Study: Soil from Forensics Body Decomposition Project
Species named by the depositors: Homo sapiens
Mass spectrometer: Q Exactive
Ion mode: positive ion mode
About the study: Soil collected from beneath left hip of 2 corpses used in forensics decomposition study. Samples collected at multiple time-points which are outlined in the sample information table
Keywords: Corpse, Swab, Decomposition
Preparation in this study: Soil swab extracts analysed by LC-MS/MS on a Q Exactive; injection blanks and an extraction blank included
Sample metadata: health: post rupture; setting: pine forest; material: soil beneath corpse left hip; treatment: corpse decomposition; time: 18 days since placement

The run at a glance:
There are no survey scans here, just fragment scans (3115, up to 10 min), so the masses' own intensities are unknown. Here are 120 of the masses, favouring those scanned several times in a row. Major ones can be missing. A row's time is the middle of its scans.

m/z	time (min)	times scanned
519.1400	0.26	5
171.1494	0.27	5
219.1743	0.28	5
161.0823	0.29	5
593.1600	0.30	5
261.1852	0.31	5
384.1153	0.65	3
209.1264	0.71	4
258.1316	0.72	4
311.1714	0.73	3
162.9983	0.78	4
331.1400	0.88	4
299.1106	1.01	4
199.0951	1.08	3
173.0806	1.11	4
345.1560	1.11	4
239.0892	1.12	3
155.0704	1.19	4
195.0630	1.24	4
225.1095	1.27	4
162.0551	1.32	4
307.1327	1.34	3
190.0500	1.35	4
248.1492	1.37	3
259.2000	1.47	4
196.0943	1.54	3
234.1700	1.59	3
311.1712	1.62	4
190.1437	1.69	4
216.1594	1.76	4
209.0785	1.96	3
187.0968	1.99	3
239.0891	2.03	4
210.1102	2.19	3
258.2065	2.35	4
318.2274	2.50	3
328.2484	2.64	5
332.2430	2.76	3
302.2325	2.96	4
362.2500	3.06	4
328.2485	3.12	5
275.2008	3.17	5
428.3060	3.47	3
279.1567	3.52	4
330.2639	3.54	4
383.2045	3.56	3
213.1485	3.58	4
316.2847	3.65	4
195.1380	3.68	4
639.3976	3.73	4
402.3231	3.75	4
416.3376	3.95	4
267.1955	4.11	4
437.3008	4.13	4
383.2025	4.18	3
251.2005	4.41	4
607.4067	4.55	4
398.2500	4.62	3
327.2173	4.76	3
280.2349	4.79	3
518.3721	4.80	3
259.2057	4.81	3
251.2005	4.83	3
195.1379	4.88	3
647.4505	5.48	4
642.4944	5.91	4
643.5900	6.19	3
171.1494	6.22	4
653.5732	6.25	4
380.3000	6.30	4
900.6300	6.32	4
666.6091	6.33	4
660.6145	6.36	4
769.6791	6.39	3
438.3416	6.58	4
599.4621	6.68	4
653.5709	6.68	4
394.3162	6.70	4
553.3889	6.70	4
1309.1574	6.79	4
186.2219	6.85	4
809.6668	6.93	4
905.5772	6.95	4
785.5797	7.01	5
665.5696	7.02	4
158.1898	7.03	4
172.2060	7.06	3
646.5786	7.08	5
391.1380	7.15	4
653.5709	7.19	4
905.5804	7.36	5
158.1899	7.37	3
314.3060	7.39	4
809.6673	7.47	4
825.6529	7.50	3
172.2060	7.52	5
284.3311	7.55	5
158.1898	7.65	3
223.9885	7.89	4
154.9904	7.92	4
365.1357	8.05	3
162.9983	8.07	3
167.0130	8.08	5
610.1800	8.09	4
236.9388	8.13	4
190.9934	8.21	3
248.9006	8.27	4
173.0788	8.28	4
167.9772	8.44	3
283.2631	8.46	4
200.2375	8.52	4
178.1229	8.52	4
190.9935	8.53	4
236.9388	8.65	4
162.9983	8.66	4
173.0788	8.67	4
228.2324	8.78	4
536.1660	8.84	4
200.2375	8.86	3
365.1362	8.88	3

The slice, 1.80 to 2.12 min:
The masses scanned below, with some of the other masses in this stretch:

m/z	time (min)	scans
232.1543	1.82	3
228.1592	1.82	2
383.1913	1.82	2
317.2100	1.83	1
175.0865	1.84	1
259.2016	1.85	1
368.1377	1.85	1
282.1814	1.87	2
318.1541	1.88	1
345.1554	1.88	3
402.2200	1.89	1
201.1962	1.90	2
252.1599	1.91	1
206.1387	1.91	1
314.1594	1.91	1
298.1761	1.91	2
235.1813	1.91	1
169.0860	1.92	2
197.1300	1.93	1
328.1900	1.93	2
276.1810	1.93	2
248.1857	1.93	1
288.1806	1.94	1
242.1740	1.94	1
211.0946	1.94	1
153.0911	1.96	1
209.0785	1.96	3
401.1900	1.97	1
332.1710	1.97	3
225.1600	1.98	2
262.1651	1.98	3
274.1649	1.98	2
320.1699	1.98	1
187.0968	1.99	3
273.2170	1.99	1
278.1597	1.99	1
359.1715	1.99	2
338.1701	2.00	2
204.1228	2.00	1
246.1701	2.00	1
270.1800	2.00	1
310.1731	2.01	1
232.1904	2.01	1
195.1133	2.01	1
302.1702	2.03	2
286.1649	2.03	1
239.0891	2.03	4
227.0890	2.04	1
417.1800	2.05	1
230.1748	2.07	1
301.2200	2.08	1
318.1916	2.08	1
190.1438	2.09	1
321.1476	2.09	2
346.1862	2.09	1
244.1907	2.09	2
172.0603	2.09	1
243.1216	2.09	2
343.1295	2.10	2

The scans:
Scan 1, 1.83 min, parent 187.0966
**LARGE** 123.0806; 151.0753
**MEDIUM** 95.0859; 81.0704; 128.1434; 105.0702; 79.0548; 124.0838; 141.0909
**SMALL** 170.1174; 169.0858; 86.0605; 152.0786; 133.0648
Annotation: Composition C9H15O4+; not identified further.
Peaks: 79.0548: C6H7+; 81.0704: C6H9+; 95.0859: C7H11+ (C2H4O4 lost); 105.0702: C8H9+; 123.0806: C8H11O+ (CH2O2 + H2O lost); 133.0648: C9H9O+ (3 H2O lost); 141.0909: C8H13O2+ (CH2O2 lost); 151.0753: C9H11O2+ (2 H2O lost); 169.0858: C9H13O3+ (H2O lost)

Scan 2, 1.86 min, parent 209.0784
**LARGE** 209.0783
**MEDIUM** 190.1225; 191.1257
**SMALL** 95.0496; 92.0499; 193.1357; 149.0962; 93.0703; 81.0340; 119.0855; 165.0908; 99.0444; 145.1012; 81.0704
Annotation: Best ion formula, uncertain: C9H14NaO4+. This scan alone may not settle the call.

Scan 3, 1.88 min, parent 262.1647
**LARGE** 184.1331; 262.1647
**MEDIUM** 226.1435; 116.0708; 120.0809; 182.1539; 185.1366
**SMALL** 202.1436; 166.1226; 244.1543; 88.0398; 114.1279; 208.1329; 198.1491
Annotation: C12H24NO5+; most likely C12H23NO5 as [M+H]+. No structure assigned.
Peaks: 88.0398: C3H6NO2+; 114.1279: C7H16N+; 116.0708: C5H10NO2+; 120.0809: C8H10N+; 166.1226: C10H16NO+; 182.1539: C11H20NO+ (CH4O4 lost); 184.1331: C10H18NO2+ (C2H6O3 lost); 198.1491: C11H20NO2+ (CH2O2 + H2O lost); 202.1436: C10H20NO3+ (C2H4O2 lost); 208.1329: C12H18NO2+ (3 H2O lost); 226.1435: C12H20NO3+ (2 H2O lost); 244.1543: C12H22NO4+ (H2O lost); 262.1647: C12H24NO5+ (precursor)

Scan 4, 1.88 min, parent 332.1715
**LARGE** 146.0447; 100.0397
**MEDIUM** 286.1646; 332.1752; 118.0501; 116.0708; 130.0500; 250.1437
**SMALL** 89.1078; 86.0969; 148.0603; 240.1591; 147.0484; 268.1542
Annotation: C15H26NO7+; most likely C15H25NO7 as [M+H]+. No structure assigned. Likely class: Carboxylic acids and derivatives.
Peaks: 86.0969: C5H12N+; 100.0397: C4H6NO2+; 116.0708: C5H10NO2+; 118.0501: C4H8NO3+; 130.0500: C5H8NO3+; 146.0447: C5H8NO4+; 148.0603: C5H10NO4+; 240.1591: C13H22NO3+ (C2H4O4 lost); 250.1437: C14H20NO3+; 268.1542: C14H22NO4+ (CH2O2 + H2O lost); 286.1646: C14H24NO5+ (CH2O2 lost)

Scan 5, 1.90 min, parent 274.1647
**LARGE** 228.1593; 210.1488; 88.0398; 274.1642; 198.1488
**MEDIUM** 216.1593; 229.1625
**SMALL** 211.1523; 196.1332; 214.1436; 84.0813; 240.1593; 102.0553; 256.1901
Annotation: C13H24NO5+; most likely C13H23NO5 as [M+H]+. No structure assigned.
Peaks: 84.0813: C5H10N+; 88.0398: C3H6NO2+; 102.0553: C4H8NO2+; 196.1332: C11H18NO2+ (C2H6O3 lost); 198.1488: C11H20NO2+ (C2H4O3 lost); 210.1488: C12H20NO2+ (CH2O2 + H2O lost); 214.1436: C11H20NO3+ (C2H4O2 lost); 216.1593: C11H22NO3+ (C2H2O2 lost); 228.1593: C12H22NO3+ (CH2O2 lost); 274.1642: C13H24NO5+ (precursor)

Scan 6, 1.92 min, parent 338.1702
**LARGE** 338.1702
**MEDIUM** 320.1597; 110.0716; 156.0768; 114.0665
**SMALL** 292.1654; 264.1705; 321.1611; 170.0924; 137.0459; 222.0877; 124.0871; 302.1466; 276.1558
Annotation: Mass differences fit H2O to 320.1597, CH2O2 to 292.1654, C2H2O3 to 264.1705. By mass alone: 170.0924 C7H12N3O2+, 156.0768 C6H10N3O2+, 137.0459 C5H5N4O+, 124.0871 C6H10N3+, 114.0665 C4H8N3O+, 110.0716 C5H8N3+. Commonly read as 110.0716 (histidine immonium), though other structures fit. Tentative formulas, best first: C16H24N3O5+, score 0.33.

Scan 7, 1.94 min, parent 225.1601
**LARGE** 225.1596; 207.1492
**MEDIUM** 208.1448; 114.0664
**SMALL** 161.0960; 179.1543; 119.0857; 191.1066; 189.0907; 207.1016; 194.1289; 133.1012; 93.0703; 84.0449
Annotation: C12H21N2O2+; most likely C12H20N2O2 as [M+H]+. No structure assigned. This scan alone may not settle the call.
Peaks: 84.0449: C4H6NO+; 93.0703: C7H9+; 119.0857: C9H11+; 161.0960: C11H13O+; 179.1543: C11H19N2+ (CH2O2 lost); 207.1492: C12H19N2O+ (H2O lost); 225.1596: C12H21N2O2+ (precursor)
Ranked candidates for C12H20N2O2 [M+H]+: 8-(1-methylimidazol-2-yl)octanoic acid, Cn1ccnc1CCCCCCCC(=O)O: 0.14; something else: 0.86

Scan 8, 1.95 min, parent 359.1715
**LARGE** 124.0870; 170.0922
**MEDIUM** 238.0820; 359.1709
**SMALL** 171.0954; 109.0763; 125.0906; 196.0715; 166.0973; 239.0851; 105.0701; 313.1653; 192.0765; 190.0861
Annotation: C18H23N4O4+; most likely C18H22N4O4 as [M+H]+. No structure assigned. Likely class: Carboxylic acids and derivatives.
Peaks: 105.0701: C8H9+; 109.0763: C6H9N2+; 124.0870: C6H10N3+; 166.0973: C8H12N3O+; 170.0922: C7H12N3O2+; 196.0715: C8H10N3O3+; 238.0820: C10H12N3O4+; 313.1653: C17H21N4O2+ (CH2O2 lost); 359.1709: C18H23N4O4+ (precursor)

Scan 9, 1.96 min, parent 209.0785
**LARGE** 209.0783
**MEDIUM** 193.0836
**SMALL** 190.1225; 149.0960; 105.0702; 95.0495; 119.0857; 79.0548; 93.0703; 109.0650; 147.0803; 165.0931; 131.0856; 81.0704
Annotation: C9H14NaO4+; most likely C9H14O4 as [M+Na]+. No structure assigned.

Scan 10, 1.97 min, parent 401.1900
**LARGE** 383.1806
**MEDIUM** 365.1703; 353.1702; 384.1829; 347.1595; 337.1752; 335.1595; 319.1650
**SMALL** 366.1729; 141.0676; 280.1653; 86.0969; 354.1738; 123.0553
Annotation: Mass differences fit H2O to 383.1806, 2 H2O to 365.1703, 3 H2O to 347.1595, CH2O2 + H2O to 337.1752. By mass alone: 123.0553 C6H7N2O+, 86.0969 C5H12N+. Tentative formulas, best first: C16H30N2NaO8+, score 0.11.

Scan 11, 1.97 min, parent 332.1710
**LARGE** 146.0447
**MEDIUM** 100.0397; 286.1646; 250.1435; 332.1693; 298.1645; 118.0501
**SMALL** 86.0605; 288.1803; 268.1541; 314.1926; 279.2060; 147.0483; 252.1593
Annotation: C15H26NO7+; most likely C15H25NO7 as [M+H]+. No structure assigned. Likely class: Carboxylic acids and derivatives.
Peaks: 86.0605: C4H8NO+; 100.0397: C4H6NO2+; 118.0501: C4H8NO3+; 146.0447: C5H8NO4+; 250.1435: C14H20NO3+; 252.1593: C14H22NO3+ (CH4O4 lost); 268.1541: C14H22NO4+ (CH2O2 + H2O lost); 286.1646: C14H24NO5+ (CH2O2 lost); 288.1803: C14H26NO5+ (CO2 lost); 332.1693: C15H26NO7+ (precursor)

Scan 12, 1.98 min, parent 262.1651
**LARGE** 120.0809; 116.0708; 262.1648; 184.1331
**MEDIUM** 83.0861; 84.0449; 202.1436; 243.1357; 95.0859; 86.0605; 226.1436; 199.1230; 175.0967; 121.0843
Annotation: C12H24NO5+; most likely C12H23NO5 as [M+H]+. No structure assigned.
Peaks: 83.0861: C6H11+; 84.0449: C4H6NO+; 86.0605: C4H8NO+; 95.0859: C7H11+; 116.0708: C5H10NO2+; 120.0809: C8H10N+; 175.0967: C8H15O4+ (C4H9NO lost); 184.1331: C10H18NO2+ (C2H6O3 lost); 202.1436: C10H20NO3+ (C2H4O2 lost); 226.1436: C12H20NO3+ (2 H2O lost); 262.1648: C12H24NO5+ (precursor)
Ranked candidates for C12H23NO5 [M+H]+: CCCCCC(O)CC(=O)NC(C(=O)O)C(C)O (in silico): 0.11; CCCCCCC(O)NC(CCC(=O)O)C(=O)O (in silico): 0.03; something else: 0.86

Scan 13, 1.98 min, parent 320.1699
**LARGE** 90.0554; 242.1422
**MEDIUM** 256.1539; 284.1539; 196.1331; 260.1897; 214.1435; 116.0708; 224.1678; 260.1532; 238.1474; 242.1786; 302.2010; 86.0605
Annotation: Mass differences fit CH2O2 + H2O to 256.1539. By mass alone: 116.0708 C5H10NO2+, 90.0554 C3H8NO2+, 86.0605 C4H8NO+.

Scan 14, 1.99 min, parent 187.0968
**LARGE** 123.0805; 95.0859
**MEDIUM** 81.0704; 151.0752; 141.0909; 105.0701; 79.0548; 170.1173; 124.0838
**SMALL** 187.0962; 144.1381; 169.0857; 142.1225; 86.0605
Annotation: Appears at about the same time as scan 9, and together they fit one molecule, C9H14O4, as [M+Na]+ there and [M+H]+ here. So this ion is probably C9H15O4+.
Peaks: 79.0548: C6H7+; 81.0704: C6H9+; 95.0859: C7H11+ (C2H4O4 lost); 105.0701: C8H9+; 123.0805: C8H11O+ (CH2O2 + H2O lost); 141.0909: C8H13O2+ (CH2O2 lost); 151.0752: C9H11O2+ (2 H2O lost); 169.0857: C9H13O3+ (H2O lost); 187.0962: C9H15O4+ (precursor)

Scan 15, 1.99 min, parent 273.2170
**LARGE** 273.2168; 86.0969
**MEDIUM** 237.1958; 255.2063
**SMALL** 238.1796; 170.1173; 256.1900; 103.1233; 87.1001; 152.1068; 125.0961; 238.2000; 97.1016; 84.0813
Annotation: C14H29N2O3+; most likely C14H28N2O3 as [M+H]+. No structure assigned. Likely class: Fatty Acyls.
Peaks: 86.0969: C5H12N+; 103.1233: C5H15N2+; 170.1173: C9H16NO2+; 237.1958: C14H25N2O+ (2 H2O lost); 238.1796: C14H24NO2+ (H2O + NH3 lost); 255.2063: C14H27N2O2+ (H2O lost); 273.2168: C14H29N2O3+ (precursor)
Ranked candidates for C14H28N2O3 [M+H]+: NCCCCCNC(=O)CCCCCCCC(=O)O (in silico): 0.20; something else: 0.80

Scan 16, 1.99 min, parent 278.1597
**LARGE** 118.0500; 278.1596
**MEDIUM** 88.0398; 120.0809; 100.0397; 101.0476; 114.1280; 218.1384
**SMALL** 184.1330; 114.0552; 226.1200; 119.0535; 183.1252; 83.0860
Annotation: Best ion formula, uncertain: C12H24NO6+. Another ion of the same compound would help confirm this.
Peaks: 83.0860: C6H11+; 88.0398: C3H6NO2+; 100.0397: C4H6NO2+; 114.0552: C5H8NO2+; 114.1280: C7H16N+; 118.0500: C4H8NO3+; 120.0809: C8H10N+; 184.1330: C10H18NO2+ (C2H6O4 lost); 218.1384: C10H20NO4+ (C2H4O2 lost); 278.1596: C12H24NO6+ (precursor)

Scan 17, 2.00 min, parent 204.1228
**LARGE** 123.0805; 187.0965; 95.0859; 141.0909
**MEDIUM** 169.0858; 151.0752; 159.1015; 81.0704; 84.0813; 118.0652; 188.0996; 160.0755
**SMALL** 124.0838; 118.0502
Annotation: Comes out with scan 9, and together they fit one molecule, C9H14O4, as [M+Na]+ there and [M+NH4]+ here. So this ion is probably C9H18NO4+.
Peaks: 81.0704: C6H9+; 95.0859: C7H11+; 123.0805: C8H11O+; 141.0909: C8H13O2+ (CH5NO2 lost); 151.0752: C9H11O2+ (2 H2O + NH3 lost); 159.1015: C8H15O3+ (CH3NO lost); 169.0858: C9H13O3+ (H2O + NH3 lost); 187.0965: C9H15O4+ (NH3 lost)

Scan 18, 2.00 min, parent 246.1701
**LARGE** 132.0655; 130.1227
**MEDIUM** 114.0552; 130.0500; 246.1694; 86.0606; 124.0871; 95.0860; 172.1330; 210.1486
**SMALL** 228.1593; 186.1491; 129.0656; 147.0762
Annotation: Composition C12H24NO4+; not identified further.
Peaks: 86.0606: C4H8NO+; 95.0860: C7H11+; 114.0552: C5H8NO2+; 130.0500: C5H8NO3+; 130.1227: C7H16NO+; 132.0655: C5H10NO3+; 172.1330: C9H18NO2+ (C3H6O2 lost); 186.1491: C10H20NO2+ (C2H4O2 lost); 210.1486: C12H20NO2+ (2 H2O lost); 228.1593: C12H22NO3+ (H2O lost); 246.1694: C12H24NO4+ (precursor)

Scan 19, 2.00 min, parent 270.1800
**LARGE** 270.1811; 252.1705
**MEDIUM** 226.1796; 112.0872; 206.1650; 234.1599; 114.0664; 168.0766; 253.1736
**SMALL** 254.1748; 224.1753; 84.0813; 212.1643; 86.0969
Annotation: Best ion formula, uncertain: C13H24N3O3+. This scan alone may not settle the call.
Peaks: 84.0813: C5H10N+; 86.0969: C5H12N+; 112.0872: C5H10N3+; 114.0664: C4H8N3O+; 168.0766: C7H10N3O2+; 206.1650: C12H20N3+ (CH2O2 + H2O lost); 212.1643: C12H22NO2+ (CH2N2O lost); 224.1753: C12H22N3O+ (CH2O2 lost); 234.1599: C13H20N3O+ (2 H2O lost); 252.1705: C13H22N3O2+ (H2O lost); 270.1811: C13H24N3O3+ (precursor)

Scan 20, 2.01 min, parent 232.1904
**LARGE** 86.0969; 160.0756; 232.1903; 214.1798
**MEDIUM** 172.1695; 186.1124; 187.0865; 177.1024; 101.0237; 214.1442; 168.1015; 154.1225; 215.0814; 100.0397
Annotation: Composition C12H26NO3+; not identified further.

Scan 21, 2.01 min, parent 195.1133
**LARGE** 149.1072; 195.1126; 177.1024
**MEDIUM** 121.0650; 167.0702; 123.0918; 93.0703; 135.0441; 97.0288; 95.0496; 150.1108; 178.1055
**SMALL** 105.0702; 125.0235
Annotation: Best ion formula, uncertain: C10H15N2O2+.
Peaks: 93.0703: C7H9+; 95.0496: C6H7O+; 97.0288: C5H5O2+ (C5H10N2 lost); 105.0702: C8H9+ (C2H6N2O2 lost); 121.0650: C8H9O+ (C2H6N2O lost); 123.0918: C7H11N2+ (C3H4O2 lost); 135.0441: C8H7O2+ (C2H8N2 lost); 149.1072: C9H13N2+ (CH2O2 lost); 177.1024: C10H13N2O+ (H2O lost); 195.1126: C10H15N2O2+ (precursor)

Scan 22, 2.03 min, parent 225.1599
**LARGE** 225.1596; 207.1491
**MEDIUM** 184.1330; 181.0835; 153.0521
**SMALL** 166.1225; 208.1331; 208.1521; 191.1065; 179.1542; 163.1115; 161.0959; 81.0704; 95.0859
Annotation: Composition C12H21N2O2+; not identified further. This scan alone may not settle the call.
Peaks: 81.0704: C6H9+; 95.0859: C7H11+; 161.0959: C11H13O+; 163.1115: C11H15O+ (CH6N2O lost); 166.1225: C10H16NO+ (C2H5NO lost); 179.1542: C11H19N2+ (CH2O2 lost); 184.1330: C10H18NO2+ (C2H3N lost); 207.1491: C12H19N2O+ (H2O lost); 208.1331: C12H18NO2+ (NH3 lost); 225.1596: C12H21N2O2+ (precursor)

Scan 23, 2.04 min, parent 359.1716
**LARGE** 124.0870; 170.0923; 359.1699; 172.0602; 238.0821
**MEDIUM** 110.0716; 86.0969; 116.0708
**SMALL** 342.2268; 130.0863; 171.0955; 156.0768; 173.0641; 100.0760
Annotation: Tentative formulas, best first: C18H23N4O4+, score 0.84. If right, neutral C18H22N4O4, [M+H]+. If C18H23N4O4+: peaks explained: 238.0821 C10H12N3O4+, 172.0602 C7H10NO4+, 170.0923 C7H12N3O2+, 156.0768 C6H10N3O2+, 130.0863 C6H12NO2+, 124.0870 C6H10N3+, 116.0708 C5H10NO2+, 110.0716 C5H8N3+, 100.0760 C5H10NO+, 86.0969 C5H12N+.

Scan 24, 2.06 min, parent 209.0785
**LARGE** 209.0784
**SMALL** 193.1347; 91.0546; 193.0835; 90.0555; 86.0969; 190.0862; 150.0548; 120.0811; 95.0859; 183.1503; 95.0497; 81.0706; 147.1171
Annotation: By mass alone: 95.0859 C7H11+, 95.0497 C6H7O+, 90.0555 C3H8NO2+, 81.0706 C6H9+.

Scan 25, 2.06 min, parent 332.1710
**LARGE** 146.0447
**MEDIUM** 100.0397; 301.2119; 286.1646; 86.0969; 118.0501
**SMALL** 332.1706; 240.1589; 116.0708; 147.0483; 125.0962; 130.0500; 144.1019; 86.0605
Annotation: C15H26NO7+; most likely C15H25NO7 as [M+H]+. No structure assigned. Likely class: Carboxylic acids and derivatives.
Peaks: 86.0605: C4H8NO+; 86.0969: C5H12N+; 100.0397: C4H6NO2+; 116.0708: C5H10NO2+; 118.0501: C4H8NO3+; 130.0500: C5H8NO3+; 144.1019: C7H14NO2+; 146.0447: C5H8NO4+; 240.1589: C13H22NO3+ (C2H4O4 lost); 286.1646: C14H24NO5+ (CH2O2 lost); 332.1706: C15H26NO7+ (precursor)

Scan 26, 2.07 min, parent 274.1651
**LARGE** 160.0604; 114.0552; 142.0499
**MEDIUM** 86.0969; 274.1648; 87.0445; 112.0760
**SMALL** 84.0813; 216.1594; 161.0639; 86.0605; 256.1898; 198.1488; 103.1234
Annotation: C13H24NO5+; most likely C13H23NO5 as [M+H]+. No structure assigned. Likely class: Carboxylic acids and derivatives.
Peaks: 84.0813: C5H10N+; 86.0605: C4H8NO+; 86.0969: C5H12N+; 87.0445: C4H7O2+; 112.0760: C6H10NO+; 114.0552: C5H8NO2+; 142.0499: C6H8NO3+; 160.0604: C6H10NO4+; 198.1488: C11H20NO2+ (C2H4O3 lost); 216.1594: C11H22NO3+ (C2H2O2 lost); 274.1648: C13H24NO5+ (precursor)
Ranked candidates for C13H23NO5 [M+H]+: CCCCCC(=O)CC(NCCCC(=O)O)C(=O)O (in silico): 0.21; something else: 0.79

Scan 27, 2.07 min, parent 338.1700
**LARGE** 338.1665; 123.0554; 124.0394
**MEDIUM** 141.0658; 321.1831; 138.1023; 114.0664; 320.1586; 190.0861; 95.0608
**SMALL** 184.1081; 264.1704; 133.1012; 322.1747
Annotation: Mass differences fit C2H2O3 to 264.1704. Tentative formulas, best first: C16H24N3O5+, score 0.69. If right, neutral C16H23N3O5, [M+H]+. If C16H24N3O5+: assigned ions: 264.1704 C14H22N3O2+, 190.0861 C11H12NO2+, 184.1081 C8H14N3O2+, 141.0658 C6H9N2O2+, 138.1023 C7H12N3+, 124.0394 C6H6NO2+, 123.0554 C6H7N2O+, 114.0664 C4H8N3O+, 95.0608 C5H7N2+.

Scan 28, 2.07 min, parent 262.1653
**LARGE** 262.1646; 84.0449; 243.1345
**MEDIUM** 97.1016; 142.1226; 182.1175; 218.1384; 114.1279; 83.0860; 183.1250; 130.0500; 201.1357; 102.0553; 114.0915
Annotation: Best ion formula, uncertain: C12H24NO5+. This scan alone may not settle the call.
Peaks: 83.0860: C6H11+; 84.0449: C4H6NO+; 97.1016: C7H13+; 102.0553: C4H8NO2+; 114.0915: C6H12NO+; 114.1279: C7H16N+; 130.0500: C5H8NO3+; 142.1226: C8H16NO+; 182.1175: C10H16NO2+; 218.1384: C10H20NO4+ (C2H4O lost); 262.1646: C12H24NO5+ (precursor)

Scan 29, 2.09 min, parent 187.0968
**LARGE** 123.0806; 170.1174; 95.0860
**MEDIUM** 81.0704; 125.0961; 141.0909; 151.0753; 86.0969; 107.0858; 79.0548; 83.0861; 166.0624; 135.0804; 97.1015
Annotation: Elutes with scan 9, and together they fit one molecule, C9H14O4, as [M+Na]+ there and [M+H]+ here. Without that clue: Mass differences fit 2 H2O to 151.0753, CH2O2 to 141.0909, CH2O2 + H2O to 123.0806. By mass alone: 135.0804 C9H11O+, 123.0806 C8H11O+, 107.0858 C8H11+, 97.1015 C7H13+, 95.0860 C7H11+, 83.0861 C6H11+, 81.0704 C6H9+, 79.0548 C6H7+.

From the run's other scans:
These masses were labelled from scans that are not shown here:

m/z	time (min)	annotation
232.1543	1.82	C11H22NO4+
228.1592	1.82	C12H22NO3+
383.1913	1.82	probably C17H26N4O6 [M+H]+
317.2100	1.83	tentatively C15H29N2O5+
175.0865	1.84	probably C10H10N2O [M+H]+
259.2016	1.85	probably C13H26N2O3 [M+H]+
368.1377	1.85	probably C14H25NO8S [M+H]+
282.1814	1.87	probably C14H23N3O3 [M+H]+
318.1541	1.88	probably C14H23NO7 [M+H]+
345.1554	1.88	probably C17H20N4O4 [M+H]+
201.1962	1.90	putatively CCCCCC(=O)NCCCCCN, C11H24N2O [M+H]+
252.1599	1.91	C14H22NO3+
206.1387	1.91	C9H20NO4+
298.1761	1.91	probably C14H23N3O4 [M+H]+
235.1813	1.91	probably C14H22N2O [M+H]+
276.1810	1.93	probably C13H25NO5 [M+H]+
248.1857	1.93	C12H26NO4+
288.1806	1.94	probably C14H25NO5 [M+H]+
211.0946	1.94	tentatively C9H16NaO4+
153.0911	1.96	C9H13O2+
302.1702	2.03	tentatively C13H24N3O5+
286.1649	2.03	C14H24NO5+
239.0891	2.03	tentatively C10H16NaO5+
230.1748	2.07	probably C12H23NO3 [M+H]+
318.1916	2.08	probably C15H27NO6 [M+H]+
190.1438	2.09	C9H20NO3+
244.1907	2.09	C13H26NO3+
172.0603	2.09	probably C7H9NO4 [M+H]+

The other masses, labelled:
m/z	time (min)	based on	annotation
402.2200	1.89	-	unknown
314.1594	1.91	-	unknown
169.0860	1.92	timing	probably [M+H-H2O]+ of the molecule that gives 187.0968 (C9H14O4)
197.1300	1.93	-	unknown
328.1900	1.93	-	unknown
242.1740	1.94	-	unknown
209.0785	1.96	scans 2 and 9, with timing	probably [M+Na]+ of the molecule that gives 187.0968 (C9H14O4)
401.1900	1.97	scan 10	unknown
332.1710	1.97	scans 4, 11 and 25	probably C15H25NO7 [M+H]+
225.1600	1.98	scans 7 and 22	probably C12H20N2O2 [M+H]+
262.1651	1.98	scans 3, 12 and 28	probably C12H23NO5 [M+H]+
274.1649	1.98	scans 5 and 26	probably C13H23NO5 [M+H]+
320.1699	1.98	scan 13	unknown
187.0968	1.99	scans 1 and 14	probably C9H14O4 [M+H]+
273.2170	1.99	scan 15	probably C14H28N2O3 [M+H]+
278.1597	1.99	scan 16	tentatively C12H24NO6+
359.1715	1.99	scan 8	probably C18H22N4O4 [M+H]+
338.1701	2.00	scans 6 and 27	unknown
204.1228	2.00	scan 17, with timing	probably [M+NH4]+ of the molecule that gives 187.0968 (C9H14O4)
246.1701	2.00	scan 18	C12H24NO4+, in a PEG-type series, so probably a contaminant
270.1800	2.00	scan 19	tentatively C13H24N3O3+
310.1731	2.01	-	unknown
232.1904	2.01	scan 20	probably C12H26NO3+
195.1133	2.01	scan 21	tentatively C10H15N2O2+
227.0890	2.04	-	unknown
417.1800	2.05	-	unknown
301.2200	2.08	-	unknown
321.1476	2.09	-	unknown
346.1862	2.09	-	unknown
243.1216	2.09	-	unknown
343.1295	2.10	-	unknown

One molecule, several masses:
- At 1.99 min, 4 masses probably come from one molecule, C9H14O4: 187.0968 [M+H]+, 209.0785 [M+Na]+, 204.1228 [M+NH4]+ and 169.0860 [M+H-H2O]+.